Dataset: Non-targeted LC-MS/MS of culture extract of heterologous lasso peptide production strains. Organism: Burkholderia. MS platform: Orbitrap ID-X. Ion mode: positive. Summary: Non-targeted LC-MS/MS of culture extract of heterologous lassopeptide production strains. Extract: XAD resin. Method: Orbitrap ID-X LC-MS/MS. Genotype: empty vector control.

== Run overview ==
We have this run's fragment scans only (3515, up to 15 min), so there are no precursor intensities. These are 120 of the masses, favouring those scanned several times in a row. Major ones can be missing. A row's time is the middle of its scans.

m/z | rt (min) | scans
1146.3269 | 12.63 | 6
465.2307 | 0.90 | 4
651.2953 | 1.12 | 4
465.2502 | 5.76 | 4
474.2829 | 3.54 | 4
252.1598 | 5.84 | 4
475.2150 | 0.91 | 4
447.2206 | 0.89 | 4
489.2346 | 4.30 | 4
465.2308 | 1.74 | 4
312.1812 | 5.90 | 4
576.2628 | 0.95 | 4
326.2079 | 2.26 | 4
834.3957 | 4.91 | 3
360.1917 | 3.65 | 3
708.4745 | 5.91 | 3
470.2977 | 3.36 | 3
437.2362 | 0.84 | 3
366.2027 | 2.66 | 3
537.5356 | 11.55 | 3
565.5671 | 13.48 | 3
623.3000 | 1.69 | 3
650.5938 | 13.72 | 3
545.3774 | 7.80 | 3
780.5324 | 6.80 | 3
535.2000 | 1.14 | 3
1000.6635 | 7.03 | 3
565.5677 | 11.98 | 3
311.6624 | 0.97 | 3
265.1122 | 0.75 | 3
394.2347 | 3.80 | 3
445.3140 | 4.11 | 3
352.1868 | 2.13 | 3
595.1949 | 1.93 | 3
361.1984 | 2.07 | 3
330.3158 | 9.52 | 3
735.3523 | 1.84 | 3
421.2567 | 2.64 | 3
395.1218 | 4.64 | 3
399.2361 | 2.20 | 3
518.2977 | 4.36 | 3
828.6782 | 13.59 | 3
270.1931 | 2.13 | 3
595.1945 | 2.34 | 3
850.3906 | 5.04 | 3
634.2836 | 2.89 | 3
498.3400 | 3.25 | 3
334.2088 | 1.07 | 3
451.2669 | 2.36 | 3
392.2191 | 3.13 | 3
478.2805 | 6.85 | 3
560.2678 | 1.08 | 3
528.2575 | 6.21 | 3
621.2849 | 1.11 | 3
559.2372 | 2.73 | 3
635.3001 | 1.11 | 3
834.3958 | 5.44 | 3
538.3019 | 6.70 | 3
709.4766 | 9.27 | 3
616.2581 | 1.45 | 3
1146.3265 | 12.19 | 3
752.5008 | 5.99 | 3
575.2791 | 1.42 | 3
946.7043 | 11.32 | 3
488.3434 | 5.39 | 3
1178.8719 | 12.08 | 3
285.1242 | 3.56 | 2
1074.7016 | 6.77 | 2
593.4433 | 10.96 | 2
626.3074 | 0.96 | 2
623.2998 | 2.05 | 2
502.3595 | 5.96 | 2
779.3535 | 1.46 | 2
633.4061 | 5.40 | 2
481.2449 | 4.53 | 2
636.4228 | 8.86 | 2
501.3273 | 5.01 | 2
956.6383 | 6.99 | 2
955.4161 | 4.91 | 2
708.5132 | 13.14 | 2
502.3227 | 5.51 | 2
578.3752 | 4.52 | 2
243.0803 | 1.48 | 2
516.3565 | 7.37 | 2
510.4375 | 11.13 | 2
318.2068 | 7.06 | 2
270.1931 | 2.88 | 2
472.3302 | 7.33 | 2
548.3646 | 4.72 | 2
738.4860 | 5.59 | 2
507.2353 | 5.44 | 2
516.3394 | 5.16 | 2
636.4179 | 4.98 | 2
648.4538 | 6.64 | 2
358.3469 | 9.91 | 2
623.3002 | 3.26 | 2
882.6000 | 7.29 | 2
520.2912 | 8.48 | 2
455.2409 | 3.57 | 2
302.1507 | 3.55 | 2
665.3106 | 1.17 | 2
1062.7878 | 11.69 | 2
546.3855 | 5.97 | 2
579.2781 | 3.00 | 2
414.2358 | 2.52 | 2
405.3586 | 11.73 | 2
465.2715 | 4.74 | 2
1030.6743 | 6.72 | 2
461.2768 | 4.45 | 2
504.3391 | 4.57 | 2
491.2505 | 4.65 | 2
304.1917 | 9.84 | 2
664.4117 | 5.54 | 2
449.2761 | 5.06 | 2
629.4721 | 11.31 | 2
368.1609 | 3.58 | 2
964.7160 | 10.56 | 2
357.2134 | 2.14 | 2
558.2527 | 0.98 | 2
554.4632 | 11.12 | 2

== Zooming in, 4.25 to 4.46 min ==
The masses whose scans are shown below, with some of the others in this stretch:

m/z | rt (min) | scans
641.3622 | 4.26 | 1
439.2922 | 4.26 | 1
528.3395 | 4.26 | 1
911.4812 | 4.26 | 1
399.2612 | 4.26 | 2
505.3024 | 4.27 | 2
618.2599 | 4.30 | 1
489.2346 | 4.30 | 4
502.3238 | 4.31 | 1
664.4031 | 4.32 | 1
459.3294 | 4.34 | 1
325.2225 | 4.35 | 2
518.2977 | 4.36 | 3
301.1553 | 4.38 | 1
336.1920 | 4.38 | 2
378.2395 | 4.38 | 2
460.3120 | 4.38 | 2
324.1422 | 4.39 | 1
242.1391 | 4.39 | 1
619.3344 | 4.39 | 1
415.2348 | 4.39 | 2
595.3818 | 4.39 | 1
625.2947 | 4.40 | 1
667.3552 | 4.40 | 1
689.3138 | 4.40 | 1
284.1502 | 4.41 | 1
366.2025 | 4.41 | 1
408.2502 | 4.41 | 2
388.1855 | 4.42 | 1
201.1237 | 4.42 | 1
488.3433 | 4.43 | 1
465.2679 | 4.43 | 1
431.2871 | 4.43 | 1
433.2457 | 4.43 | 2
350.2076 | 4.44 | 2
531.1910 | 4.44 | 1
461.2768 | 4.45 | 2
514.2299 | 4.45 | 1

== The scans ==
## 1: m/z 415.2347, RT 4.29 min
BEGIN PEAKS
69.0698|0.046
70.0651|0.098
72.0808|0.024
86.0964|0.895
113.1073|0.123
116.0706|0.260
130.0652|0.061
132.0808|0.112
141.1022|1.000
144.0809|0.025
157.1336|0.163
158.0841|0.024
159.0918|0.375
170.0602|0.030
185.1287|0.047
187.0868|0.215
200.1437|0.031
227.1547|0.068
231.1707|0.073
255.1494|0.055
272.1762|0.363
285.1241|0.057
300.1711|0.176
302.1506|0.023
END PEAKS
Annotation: Tentatively CC(C)CC(N)C(=O)NC(Cc1c[nH]c2ccccc12)C(=O)N1CCCC1C(=O)O or a related isomer (C22H30N4O4, [M+H]+). Estimated probability 0.52.
Fragment ions:
  m/z 300.1711 C17H22N3O2+
  m/z 285.1241 C16H17N2O3+
  m/z 272.1762 C16H22N3O+
  m/z 255.1494 C16H19N2O+
  m/z 231.1707 C11H23N2O3+
  m/z 227.1547 C15H19N2+
  m/z 187.0868 C11H11N2O+
  m/z 185.1287 C9H17N2O2+
  m/z 159.0918 C10H11N2+
  m/z 157.1336 C8H17N2O+
  m/z 141.1022 C7H13N2O+
  m/z 132.0808 C9H10N+
  m/z 130.0652 C9H8N+
  m/z 116.0706 C5H10NO2+
  m/z 113.1073 C6H13N2+
  m/z 86.0964 C5H12N+
  m/z 70.0651 C4H8N+
  m/z 69.0698 C5H9+
Structure candidates for C22H30N4O4 [M+H]+, most likely first:
  CC(C)CC(N)C(=O)NC(Cc1c[nH]c2ccccc12)C(=O)N1CCCC1C(=O)O: 0.35
  CCC(C)C(N)C(=O)NC(Cc1c[nH]c2ccccc12)C(=O)N1CCCC1C(=O)O: 0.06
  CCC(C)C(NC(=O)C(N)Cc1c[nH]c2ccccc12)C(=O)N1CCCC1C(=O)O: 0.03
  none of these: 0.56

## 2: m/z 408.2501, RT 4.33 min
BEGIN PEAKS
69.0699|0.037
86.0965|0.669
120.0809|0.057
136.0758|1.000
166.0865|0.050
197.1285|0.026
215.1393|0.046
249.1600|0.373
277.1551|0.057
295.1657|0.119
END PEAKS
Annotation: Tentatively Tyr-Leu-Ile, CCC(C)C(NC(=O)C(CC(C)C)NC(=O)C(N)Cc1ccc(O)cc1)C(=O)O or a related isomer (C21H33N3O5, [M+H]+). Estimated probability 0.52.
Fragment ions:
  m/z 295.1657 C15H23N2O4+
  m/z 277.1551 C15H21N2O3+
  m/z 249.1600 C14H21N2O2+
  m/z 215.1393 C10H19N2O3+
  m/z 166.0865 C9H12NO2+
  m/z 136.0758 C8H10NO+
  m/z 120.0809 C8H10N+
  m/z 86.0965 C5H12N+
Structure candidates for C21H33N3O5 [M+H]+, most likely first:
  Tyr-Leu-Leu, CC(C)CC(NC(=O)C(CC(C)C)NC(=O)C(N)Cc1ccc(O)cc1)C(=O)O: 0.04
  Tyr-Leu-Ile, CCC(C)C(NC(=O)C(CC(C)C)NC(=O)C(N)Cc1ccc(O)cc1)C(=O)O: 0.04
  Neurotensin 11-13, CCC(C)C(NC(=O)C(N)Cc1ccc(O)cc1)C(=O)NC(CC(C)C)C(=O)O: 0.03
  Leu-Tyr-Ile, CCC(C)C(NC(=O)C(Cc1ccc(O)cc1)NC(=O)C(N)CC(C)C)C(=O)O: 0.03
  none of these: 0.86

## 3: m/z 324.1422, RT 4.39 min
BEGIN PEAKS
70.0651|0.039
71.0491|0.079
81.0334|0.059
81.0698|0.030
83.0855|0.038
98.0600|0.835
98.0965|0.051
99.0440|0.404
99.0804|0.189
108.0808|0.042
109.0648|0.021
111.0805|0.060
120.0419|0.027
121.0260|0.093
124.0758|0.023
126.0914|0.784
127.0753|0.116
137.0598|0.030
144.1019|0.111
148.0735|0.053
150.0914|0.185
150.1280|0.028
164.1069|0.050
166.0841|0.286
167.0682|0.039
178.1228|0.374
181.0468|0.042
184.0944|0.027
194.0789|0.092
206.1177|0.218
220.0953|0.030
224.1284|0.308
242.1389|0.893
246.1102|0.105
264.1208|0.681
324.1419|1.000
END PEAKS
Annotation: Tentative composition C14H23NNaO6+. Estimated probability 0.65.
Fragment ions:
  m/z 324.1419 C14H23NNaO6+ (precursor)
  m/z 264.1208 C12H19NNaO4+ loss of C2H4O2
  m/z 246.1102 C12H17NNaO3+ loss of C2H6O3
  m/z 242.1389 C12H20NO4+ loss of C2H3NaO2
  m/z 224.1284 C12H18NO3+
  m/z 206.1177 C12H16NO2+
  m/z 194.0789 C8H13NNaO3+
  m/z 181.0468 C7H10NaO4+
  m/z 178.1228 C11H16NO+
  m/z 167.0682 C7H12NaO3+
  m/z 166.0841 C7H13NNaO2+
  m/z 164.1069 C10H14NO+
  m/z 150.0914 C9H12NO+
  m/z 148.0735 C7H11NNaO+
  m/z 144.1019 C7H14NO2+
  m/z 127.0753 C7H11O2+
  m/z 126.0914 C7H12NO+
  m/z 121.0260 C5H6NaO2+
  m/z 111.0805 C7H11O+
  m/z 108.0808 C7H10N+
  m/z 99.0804 C6H11O+
  m/z 99.0440 C5H7O2+
  m/z 98.0965 C6H12N+
  m/z 98.0600 C5H8NO+
  m/z 83.0855 C6H11+
  m/z 81.0334 C5H5O+
  m/z 71.0491 C4H7O+
  m/z 70.0651 C4H8N+

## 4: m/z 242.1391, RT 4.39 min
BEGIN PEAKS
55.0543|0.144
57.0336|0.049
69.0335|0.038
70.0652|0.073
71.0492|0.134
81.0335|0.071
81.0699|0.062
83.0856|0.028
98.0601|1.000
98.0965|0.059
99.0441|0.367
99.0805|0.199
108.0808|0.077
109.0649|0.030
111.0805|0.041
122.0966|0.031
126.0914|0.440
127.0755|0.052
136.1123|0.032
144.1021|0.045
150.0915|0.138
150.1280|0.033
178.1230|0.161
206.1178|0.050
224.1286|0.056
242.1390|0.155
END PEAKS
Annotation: Ion formula C12H20NO4+; adduct and structure open. Estimated probability 1.00.
Fragment ions:
  m/z 242.1390 C12H20NO4+ (precursor)
  m/z 224.1286 C12H18NO3+ loss of H2O
  m/z 206.1178 C12H16NO2+ loss of 2 H2O
  m/z 178.1230 C11H16NO+ loss of CH2O2 + H2O
  m/z 150.0915 C9H12NO+ loss of C3H8O3
  m/z 144.1021 C7H14NO2+ loss of C5H6O2
  m/z 127.0755 C7H11O2+
  m/z 126.0914 C7H12NO+
  m/z 111.0805 C7H11O+
  m/z 108.0808 C7H10N+
  m/z 99.0805 C6H11O+
  m/z 99.0441 C5H7O2+
  m/z 98.0965 C6H12N+
  m/z 98.0601 C5H8NO+
  m/z 81.0699 C6H9+
  m/z 81.0335 C5H5O+
  m/z 71.0492 C4H7O+
  m/z 70.0652 C4H8N+
  m/z 57.0336 C3H5O+
  m/z 55.0543 C4H7+

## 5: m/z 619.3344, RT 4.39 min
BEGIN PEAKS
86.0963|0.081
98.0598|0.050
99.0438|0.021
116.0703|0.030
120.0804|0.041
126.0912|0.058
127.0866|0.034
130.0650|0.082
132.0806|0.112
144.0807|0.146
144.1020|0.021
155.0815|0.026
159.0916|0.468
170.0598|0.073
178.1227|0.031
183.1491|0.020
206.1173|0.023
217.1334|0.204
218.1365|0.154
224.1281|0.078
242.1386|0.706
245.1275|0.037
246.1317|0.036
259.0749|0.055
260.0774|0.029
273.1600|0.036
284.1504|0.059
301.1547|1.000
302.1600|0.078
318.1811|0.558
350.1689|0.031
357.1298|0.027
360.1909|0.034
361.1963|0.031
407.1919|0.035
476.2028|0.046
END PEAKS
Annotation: Low-mass fragments fit 159.0916 C10H11N2+, 144.0807 C10H10N+, 132.0806 C9H10N+, 130.0650 C9H8N+, 126.0912 C7H12NO+, 86.0963 C5H12N+.

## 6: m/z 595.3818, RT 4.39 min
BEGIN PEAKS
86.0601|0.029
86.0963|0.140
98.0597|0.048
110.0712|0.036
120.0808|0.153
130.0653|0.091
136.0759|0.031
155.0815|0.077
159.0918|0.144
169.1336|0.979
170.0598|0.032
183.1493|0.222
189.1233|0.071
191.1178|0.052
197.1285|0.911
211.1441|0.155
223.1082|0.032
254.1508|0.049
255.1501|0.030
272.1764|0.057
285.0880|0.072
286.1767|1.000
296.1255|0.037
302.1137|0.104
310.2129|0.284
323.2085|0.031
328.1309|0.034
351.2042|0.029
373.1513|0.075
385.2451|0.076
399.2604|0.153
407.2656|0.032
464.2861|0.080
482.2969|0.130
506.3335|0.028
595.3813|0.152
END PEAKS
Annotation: Ion C29H51N6O7+, likely [M+H]+ of C29H50N6O7; structure open. Estimated probability 0.80.
Fragment ions:
  m/z 595.3813 C29H51N6O7+ (precursor)
  m/z 482.2969 C23H40N5O6+
  m/z 464.2861 C23H38N5O5+
  m/z 399.2604 C19H35N4O5+
  m/z 385.2451 C18H33N4O5+
  m/z 310.2129 C16H28N3O3+
  m/z 302.1137 C15H16N3O4+
  m/z 286.1767 C13H24N3O4+
  m/z 272.1764 C16H22N3O+
  m/z 254.1508 C12H20N3O3+
  m/z 211.1441 C11H19N2O2+
  m/z 197.1285 C10H17N2O2+
  m/z 191.1178 C11H15N2O+
  m/z 189.1233 C8H17N2O3+
  m/z 183.1493 C10H19N2O+
  m/z 169.1336 C9H17N2O+
  m/z 159.0918 C10H11N2+
  m/z 155.0815 C7H11N2O2+
  m/z 130.0653 C9H8N+
  m/z 120.0808 C8H10N+
  m/z 98.0597 C5H8NO+
  m/z 86.0963 C5H12N+
Structure candidates for C29H50N6O7 [M+H]+, most likely first:
  CCC(C)C(NC(=O)C(NC(=O)C1CCCN1)C(C)C)C(=O)NC(C(=O)NC(C)C(=O)N1CCCC1C(=O)O)C(C)C (in silico): 0.11
  none of these: 0.89

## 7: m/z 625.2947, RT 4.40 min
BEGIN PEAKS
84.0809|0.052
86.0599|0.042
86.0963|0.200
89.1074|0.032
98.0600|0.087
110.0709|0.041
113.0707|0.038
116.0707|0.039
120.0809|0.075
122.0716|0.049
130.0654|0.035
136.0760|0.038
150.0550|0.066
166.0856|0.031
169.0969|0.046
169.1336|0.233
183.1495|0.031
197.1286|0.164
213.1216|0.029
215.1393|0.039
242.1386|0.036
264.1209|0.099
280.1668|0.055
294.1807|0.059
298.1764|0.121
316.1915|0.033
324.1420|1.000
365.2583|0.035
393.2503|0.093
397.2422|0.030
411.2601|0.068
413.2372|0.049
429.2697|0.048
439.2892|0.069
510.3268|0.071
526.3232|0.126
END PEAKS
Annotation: Low-mass fragments fit 169.1336 C9H17N2O+, 120.0809 C8H10N+, 98.0600 C5H8NO+, 86.0963 C5H12N+, 84.0809 C5H10N+.

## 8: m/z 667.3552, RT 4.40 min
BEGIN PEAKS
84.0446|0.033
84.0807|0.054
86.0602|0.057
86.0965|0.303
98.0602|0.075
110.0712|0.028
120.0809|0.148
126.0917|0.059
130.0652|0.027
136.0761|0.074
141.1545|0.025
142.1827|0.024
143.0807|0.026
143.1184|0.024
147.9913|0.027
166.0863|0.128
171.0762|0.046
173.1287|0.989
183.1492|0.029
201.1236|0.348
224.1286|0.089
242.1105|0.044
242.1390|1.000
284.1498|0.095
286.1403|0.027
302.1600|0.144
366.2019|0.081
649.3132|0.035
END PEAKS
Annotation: Low-mass fragments fit 173.1287 C8H17N2O2+, 136.0761 C8H10NO+, 126.0917 C7H12NO+, 120.0809 C8H10N+, 98.0602 C5H8NO+, 86.0965 C5H12N+, 86.0602 C4H8NO+, 84.0807 C5H10N+.

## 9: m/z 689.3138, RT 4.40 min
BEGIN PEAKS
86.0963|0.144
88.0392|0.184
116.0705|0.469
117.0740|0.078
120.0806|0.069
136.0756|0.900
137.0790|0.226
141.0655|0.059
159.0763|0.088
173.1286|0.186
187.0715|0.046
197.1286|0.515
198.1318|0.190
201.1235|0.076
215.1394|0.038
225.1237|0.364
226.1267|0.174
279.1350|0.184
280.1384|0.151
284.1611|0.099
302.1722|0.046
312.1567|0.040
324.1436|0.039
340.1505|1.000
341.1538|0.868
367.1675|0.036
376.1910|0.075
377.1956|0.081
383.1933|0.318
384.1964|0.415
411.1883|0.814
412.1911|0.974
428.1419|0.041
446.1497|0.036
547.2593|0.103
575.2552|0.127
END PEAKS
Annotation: Ion C32H45N6O11+, likely [M+H]+ of C32H44N6O11; structure open. Estimated probability 0.93.
Fragment ions:
  m/z 547.2593 C23H39N4O11+
  m/z 428.1419 C16H22N5O9+
  m/z 411.1883 C18H27N4O7+
  m/z 384.1964 C26H26NO2+
  m/z 383.1933 C17H27N4O6+
  m/z 377.1956 C21H29O6+
  m/z 376.1910 C24H26NO3+
  m/z 341.1538 C24H21O2+
  m/z 340.1505 C15H22N3O6+
  m/z 302.1722 C13H24N3O5+
  m/z 284.1611 C13H22N3O4+
  m/z 280.1384 C11H22NO7+
  m/z 225.1237 C11H17N2O3+
  m/z 201.1235 C9H17N2O3+
  m/z 197.1286 C10H17N2O2+
  m/z 187.0715 C7H11N2O4+
  m/z 173.1286 C8H17N2O2+
  m/z 159.0763 C6H11N2O3+
  m/z 141.0655 C6H9N2O2+
  m/z 136.0756 C8H10NO+
  m/z 120.0806 C8H10N+
  m/z 116.0705 C5H10NO2+
  m/z 88.0392 C3H6NO2+
  m/z 86.0963 C5H12N+

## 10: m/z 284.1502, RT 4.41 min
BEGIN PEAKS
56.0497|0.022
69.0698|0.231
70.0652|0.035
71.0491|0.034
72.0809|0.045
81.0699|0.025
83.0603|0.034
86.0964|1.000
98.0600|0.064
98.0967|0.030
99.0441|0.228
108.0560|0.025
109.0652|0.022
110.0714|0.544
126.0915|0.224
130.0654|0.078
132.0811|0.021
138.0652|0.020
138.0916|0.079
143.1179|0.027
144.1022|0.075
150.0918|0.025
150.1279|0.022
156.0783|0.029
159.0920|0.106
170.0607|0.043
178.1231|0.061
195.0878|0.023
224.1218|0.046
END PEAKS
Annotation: Ion formula C14H22NO5+; adduct and structure open. A better scan would help confirm this. Estimated probability 0.91.
Fragment ions:
  m/z 178.1231 C11H16NO+
  m/z 170.0607 C11H8NO+
  m/z 144.1022 C7H14NO2+
  m/z 138.0916 C8H12NO+
  m/z 130.0654 C9H8N+
  m/z 126.0915 C7H12NO+
  m/z 99.0441 C5H7O2+
  m/z 98.0600 C5H8NO+
  m/z 86.0964 C5H12N+
  m/z 72.0809 C4H10N+
  m/z 69.0698 C5H9+

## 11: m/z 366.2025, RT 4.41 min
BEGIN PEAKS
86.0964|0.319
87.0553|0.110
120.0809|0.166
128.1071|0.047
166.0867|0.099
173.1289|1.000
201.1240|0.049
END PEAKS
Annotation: Tentatively Ser-Leu-Phe, CC(C)CC(NC(=O)C(N)CO)C(=O)NC(Cc1ccccc1)C(=O)O or a related isomer (C18H27N3O5, [M+H]+). Estimated probability 0.53.
Fragment ions:
  m/z 201.1240 C9H17N2O3+
  m/z 173.1289 C8H17N2O2+
  m/z 166.0867 C9H12NO2+
  m/z 128.1071 C7H14NO+
  m/z 120.0809 C8H10N+
  m/z 87.0553 C3H7N2O+
  m/z 86.0964 C5H12N+
Structure candidates for C18H27N3O5 [M+H]+, most likely first:
  Ser-Leu-Phe, CC(C)CC(NC(=O)C(N)CO)C(=O)NC(Cc1ccccc1)C(=O)O: 0.26
  Ser-Ile-Phe, CCC(C)C(NC(=O)C(N)CO)C(=O)NC(Cc1ccccc1)C(=O)O: 0.07
  none of these: 0.67

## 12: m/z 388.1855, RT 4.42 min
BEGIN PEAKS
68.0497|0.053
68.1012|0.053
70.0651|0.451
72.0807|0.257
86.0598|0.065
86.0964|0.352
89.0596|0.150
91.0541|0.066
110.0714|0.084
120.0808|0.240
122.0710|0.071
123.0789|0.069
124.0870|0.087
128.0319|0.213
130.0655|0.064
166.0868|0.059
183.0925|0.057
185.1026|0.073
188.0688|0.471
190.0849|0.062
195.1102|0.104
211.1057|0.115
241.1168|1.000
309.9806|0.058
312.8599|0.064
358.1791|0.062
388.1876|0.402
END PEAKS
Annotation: Comes out with scan 11, and together they fit one molecule, C18H27N3O5, as [M+H]+ there and [M+Na]+ here. Tentatively Ser-Leu-Phe, CC(C)CC(NC(=O)C(N)CO)C(=O)NC(Cc1ccccc1)C(=O)O or a related isomer (C18H27N3O5, [M+Na]+). Another ion of the same compound would help confirm this. Estimated probability 0.52.
Fragment ions:
  m/z 388.1876 C18H27N3NaO5+ (precursor)
  m/z 241.1168 C9H18N2NaO4+
  m/z 211.1057 C8H16N2NaO3+
  m/z 195.1102 C8H16N2NaO2+
  m/z 190.0849 C9H13NNaO2+
  m/z 188.0688 C9H11NNaO2+
  m/z 183.0925 C12H11N2+
  m/z 166.0868 C9H12NO2+
  m/z 130.0655 C9H8N+
  m/z 128.0319 C3H7NNaO3+
  m/z 124.0870 C6H10N3+
  m/z 122.0710 C6H8N3+
  m/z 120.0808 C8H10N+
  m/z 110.0714 C5H8N3+
  m/z 91.0541 C7H7+
  m/z 86.0964 C5H12N+
  m/z 86.0598 C4H8NO+
  m/z 72.0807 C4H10N+
  m/z 70.0651 C4H8N+
  m/z 68.0497 C4H6N+

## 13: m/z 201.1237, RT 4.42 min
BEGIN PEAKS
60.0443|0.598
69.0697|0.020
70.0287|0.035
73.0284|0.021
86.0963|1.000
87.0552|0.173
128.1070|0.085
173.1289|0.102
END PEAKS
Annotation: Ion C9H17N2O3+, likely [M+H]+ of C9H16N2O3; structure open. Estimated probability 0.87.
Fragment ions:
  m/z 173.1289 C8H17N2O2+ loss of CO
  m/z 128.1070 C7H14NO+ loss of C2H3NO2
  m/z 87.0552 C3H7N2O+
  m/z 86.0963 C5H12N+
  m/z 60.0443 C2H6NO+

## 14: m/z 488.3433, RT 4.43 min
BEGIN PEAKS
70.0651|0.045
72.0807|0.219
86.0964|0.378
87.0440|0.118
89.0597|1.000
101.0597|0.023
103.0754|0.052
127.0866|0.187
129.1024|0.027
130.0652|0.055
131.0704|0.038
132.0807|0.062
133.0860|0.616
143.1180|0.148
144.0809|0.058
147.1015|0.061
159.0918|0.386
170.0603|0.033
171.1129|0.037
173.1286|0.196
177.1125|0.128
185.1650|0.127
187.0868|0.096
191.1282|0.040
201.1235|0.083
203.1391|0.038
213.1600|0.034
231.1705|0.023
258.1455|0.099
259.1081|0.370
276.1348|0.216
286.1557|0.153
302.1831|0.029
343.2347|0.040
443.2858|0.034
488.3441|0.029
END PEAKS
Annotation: Tentative composition C22H50NO10+. A better scan would help confirm this. Estimated probability 0.71.
Fragment ions:
  m/z 488.3441 C22H50NO10+ (precursor)
  m/z 177.1125 C8H17O4+
  m/z 147.1015 C7H15O3+
  m/z 103.0754 C5H11O2+
  m/z 89.0597 C4H9O2+
  m/z 87.0440 C4H7O2+

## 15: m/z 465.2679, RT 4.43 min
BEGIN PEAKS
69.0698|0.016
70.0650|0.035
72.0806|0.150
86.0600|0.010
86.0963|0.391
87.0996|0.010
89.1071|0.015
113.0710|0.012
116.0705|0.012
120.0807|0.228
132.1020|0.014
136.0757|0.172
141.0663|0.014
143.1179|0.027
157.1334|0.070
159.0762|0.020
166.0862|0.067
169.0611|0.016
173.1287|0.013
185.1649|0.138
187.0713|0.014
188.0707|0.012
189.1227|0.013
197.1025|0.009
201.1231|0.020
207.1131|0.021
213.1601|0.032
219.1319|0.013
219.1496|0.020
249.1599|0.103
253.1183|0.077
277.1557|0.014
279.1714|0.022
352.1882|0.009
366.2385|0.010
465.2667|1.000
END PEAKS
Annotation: Low-mass fragments fit 159.0762 C6H11N2O3+, 157.1334 C8H17N2O+, 143.1179 C7H15N2O+, 136.0757 C8H10NO+, 120.0807 C8H10N+, 86.0963 C5H12N+, 72.0806 C4H10N+, 70.0650 C4H8N+. Candidate ion formulas, none certain: C18H37N6O8+ 0.22.

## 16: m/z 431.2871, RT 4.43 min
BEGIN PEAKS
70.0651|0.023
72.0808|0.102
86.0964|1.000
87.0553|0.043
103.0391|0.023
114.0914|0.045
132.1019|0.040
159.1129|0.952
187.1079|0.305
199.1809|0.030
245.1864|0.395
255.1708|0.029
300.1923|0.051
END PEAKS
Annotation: Ion C20H39N4O6+, likely [M+H]+ of C20H38N4O6; structure open. Estimated probability 0.99. Class: Carboxylic acids and derivatives.
Fragment ions:
  m/z 300.1923 C14H26N3O4+
  m/z 245.1864 C12H25N2O3+
  m/z 187.1079 C8H15N2O3+
  m/z 159.1129 C7H15N2O2+
  m/z 132.1019 C6H14NO2+
  m/z 114.0914 C6H12NO+
  m/z 87.0553 C3H7N2O+
  m/z 86.0964 C5H12N+
  m/z 72.0808 C4H10N+

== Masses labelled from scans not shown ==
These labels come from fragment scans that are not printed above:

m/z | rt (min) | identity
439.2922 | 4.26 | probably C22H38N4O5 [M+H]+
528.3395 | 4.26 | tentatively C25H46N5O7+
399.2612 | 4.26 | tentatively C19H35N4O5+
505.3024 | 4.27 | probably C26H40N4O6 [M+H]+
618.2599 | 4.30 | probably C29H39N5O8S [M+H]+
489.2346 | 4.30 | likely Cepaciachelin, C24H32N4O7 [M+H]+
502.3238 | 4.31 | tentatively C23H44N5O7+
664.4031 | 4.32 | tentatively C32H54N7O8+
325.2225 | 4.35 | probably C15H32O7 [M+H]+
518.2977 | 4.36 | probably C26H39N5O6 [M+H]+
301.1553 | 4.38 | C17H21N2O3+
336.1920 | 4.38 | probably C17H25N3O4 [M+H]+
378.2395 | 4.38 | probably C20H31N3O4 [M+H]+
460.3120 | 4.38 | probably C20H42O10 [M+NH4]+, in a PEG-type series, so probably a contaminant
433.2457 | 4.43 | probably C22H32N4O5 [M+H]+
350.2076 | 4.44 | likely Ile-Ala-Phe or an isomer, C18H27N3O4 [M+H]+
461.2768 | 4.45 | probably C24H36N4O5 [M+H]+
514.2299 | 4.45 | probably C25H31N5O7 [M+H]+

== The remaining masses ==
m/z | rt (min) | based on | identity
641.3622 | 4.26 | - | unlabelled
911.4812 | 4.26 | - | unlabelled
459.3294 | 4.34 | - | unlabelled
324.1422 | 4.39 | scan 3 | tentatively C14H23NNaO6+
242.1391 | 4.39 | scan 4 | C12H20NO4+
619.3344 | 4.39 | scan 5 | unlabelled
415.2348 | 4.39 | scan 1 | tentatively CC(C)CC(N)C(=O)NC(Cc1c[nH]c2ccccc12)C(=O)N1CCCC1C(=O)O or an isomer, C22H30N4O4 [M+H]+
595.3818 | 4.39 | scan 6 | probably C29H50N6O7 [M+H]+
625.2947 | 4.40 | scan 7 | unlabelled
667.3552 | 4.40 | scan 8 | unlabelled
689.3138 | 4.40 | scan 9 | probably C32H44N6O11 [M+H]+
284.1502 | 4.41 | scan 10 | probably C14H22NO5+
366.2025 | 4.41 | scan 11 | tentatively Ser-Leu-Phe or an isomer, C18H27N3O5 [M+H]+
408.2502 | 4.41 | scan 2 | tentatively Tyr-Leu-Ile or an isomer, C21H33N3O5 [M+H]+
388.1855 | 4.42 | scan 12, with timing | probably [M+Na]+ of the molecule that gives 366.2025 (tentatively Ser-Leu-Phe or an isomer)
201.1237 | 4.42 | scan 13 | probably C9H16N2O3 [M+H]+
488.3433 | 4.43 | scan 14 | tentatively C22H50NO10+
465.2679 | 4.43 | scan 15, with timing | probably [M+Na]+ of the molecule that gives 460.3120 (C20H42O10), in a PEG-type series, so probably a contaminant
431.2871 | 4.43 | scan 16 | probably C20H38N4O6 [M+H]+
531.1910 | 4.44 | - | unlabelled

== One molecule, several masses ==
- At 4.38 min, 2 masses probably come from one molecule, C20H42O10, in a PEG-type series, so probably a contaminant: 460.3120 [M+NH4]+ and 465.2679 [M+Na]+.
- At 4.41 min, 2 masses probably come from one molecule, tentatively Ser-Leu-Phe or an isomer (C18H27N3O5): 366.2025 [M+H]+ and 388.1855 [M+Na]+.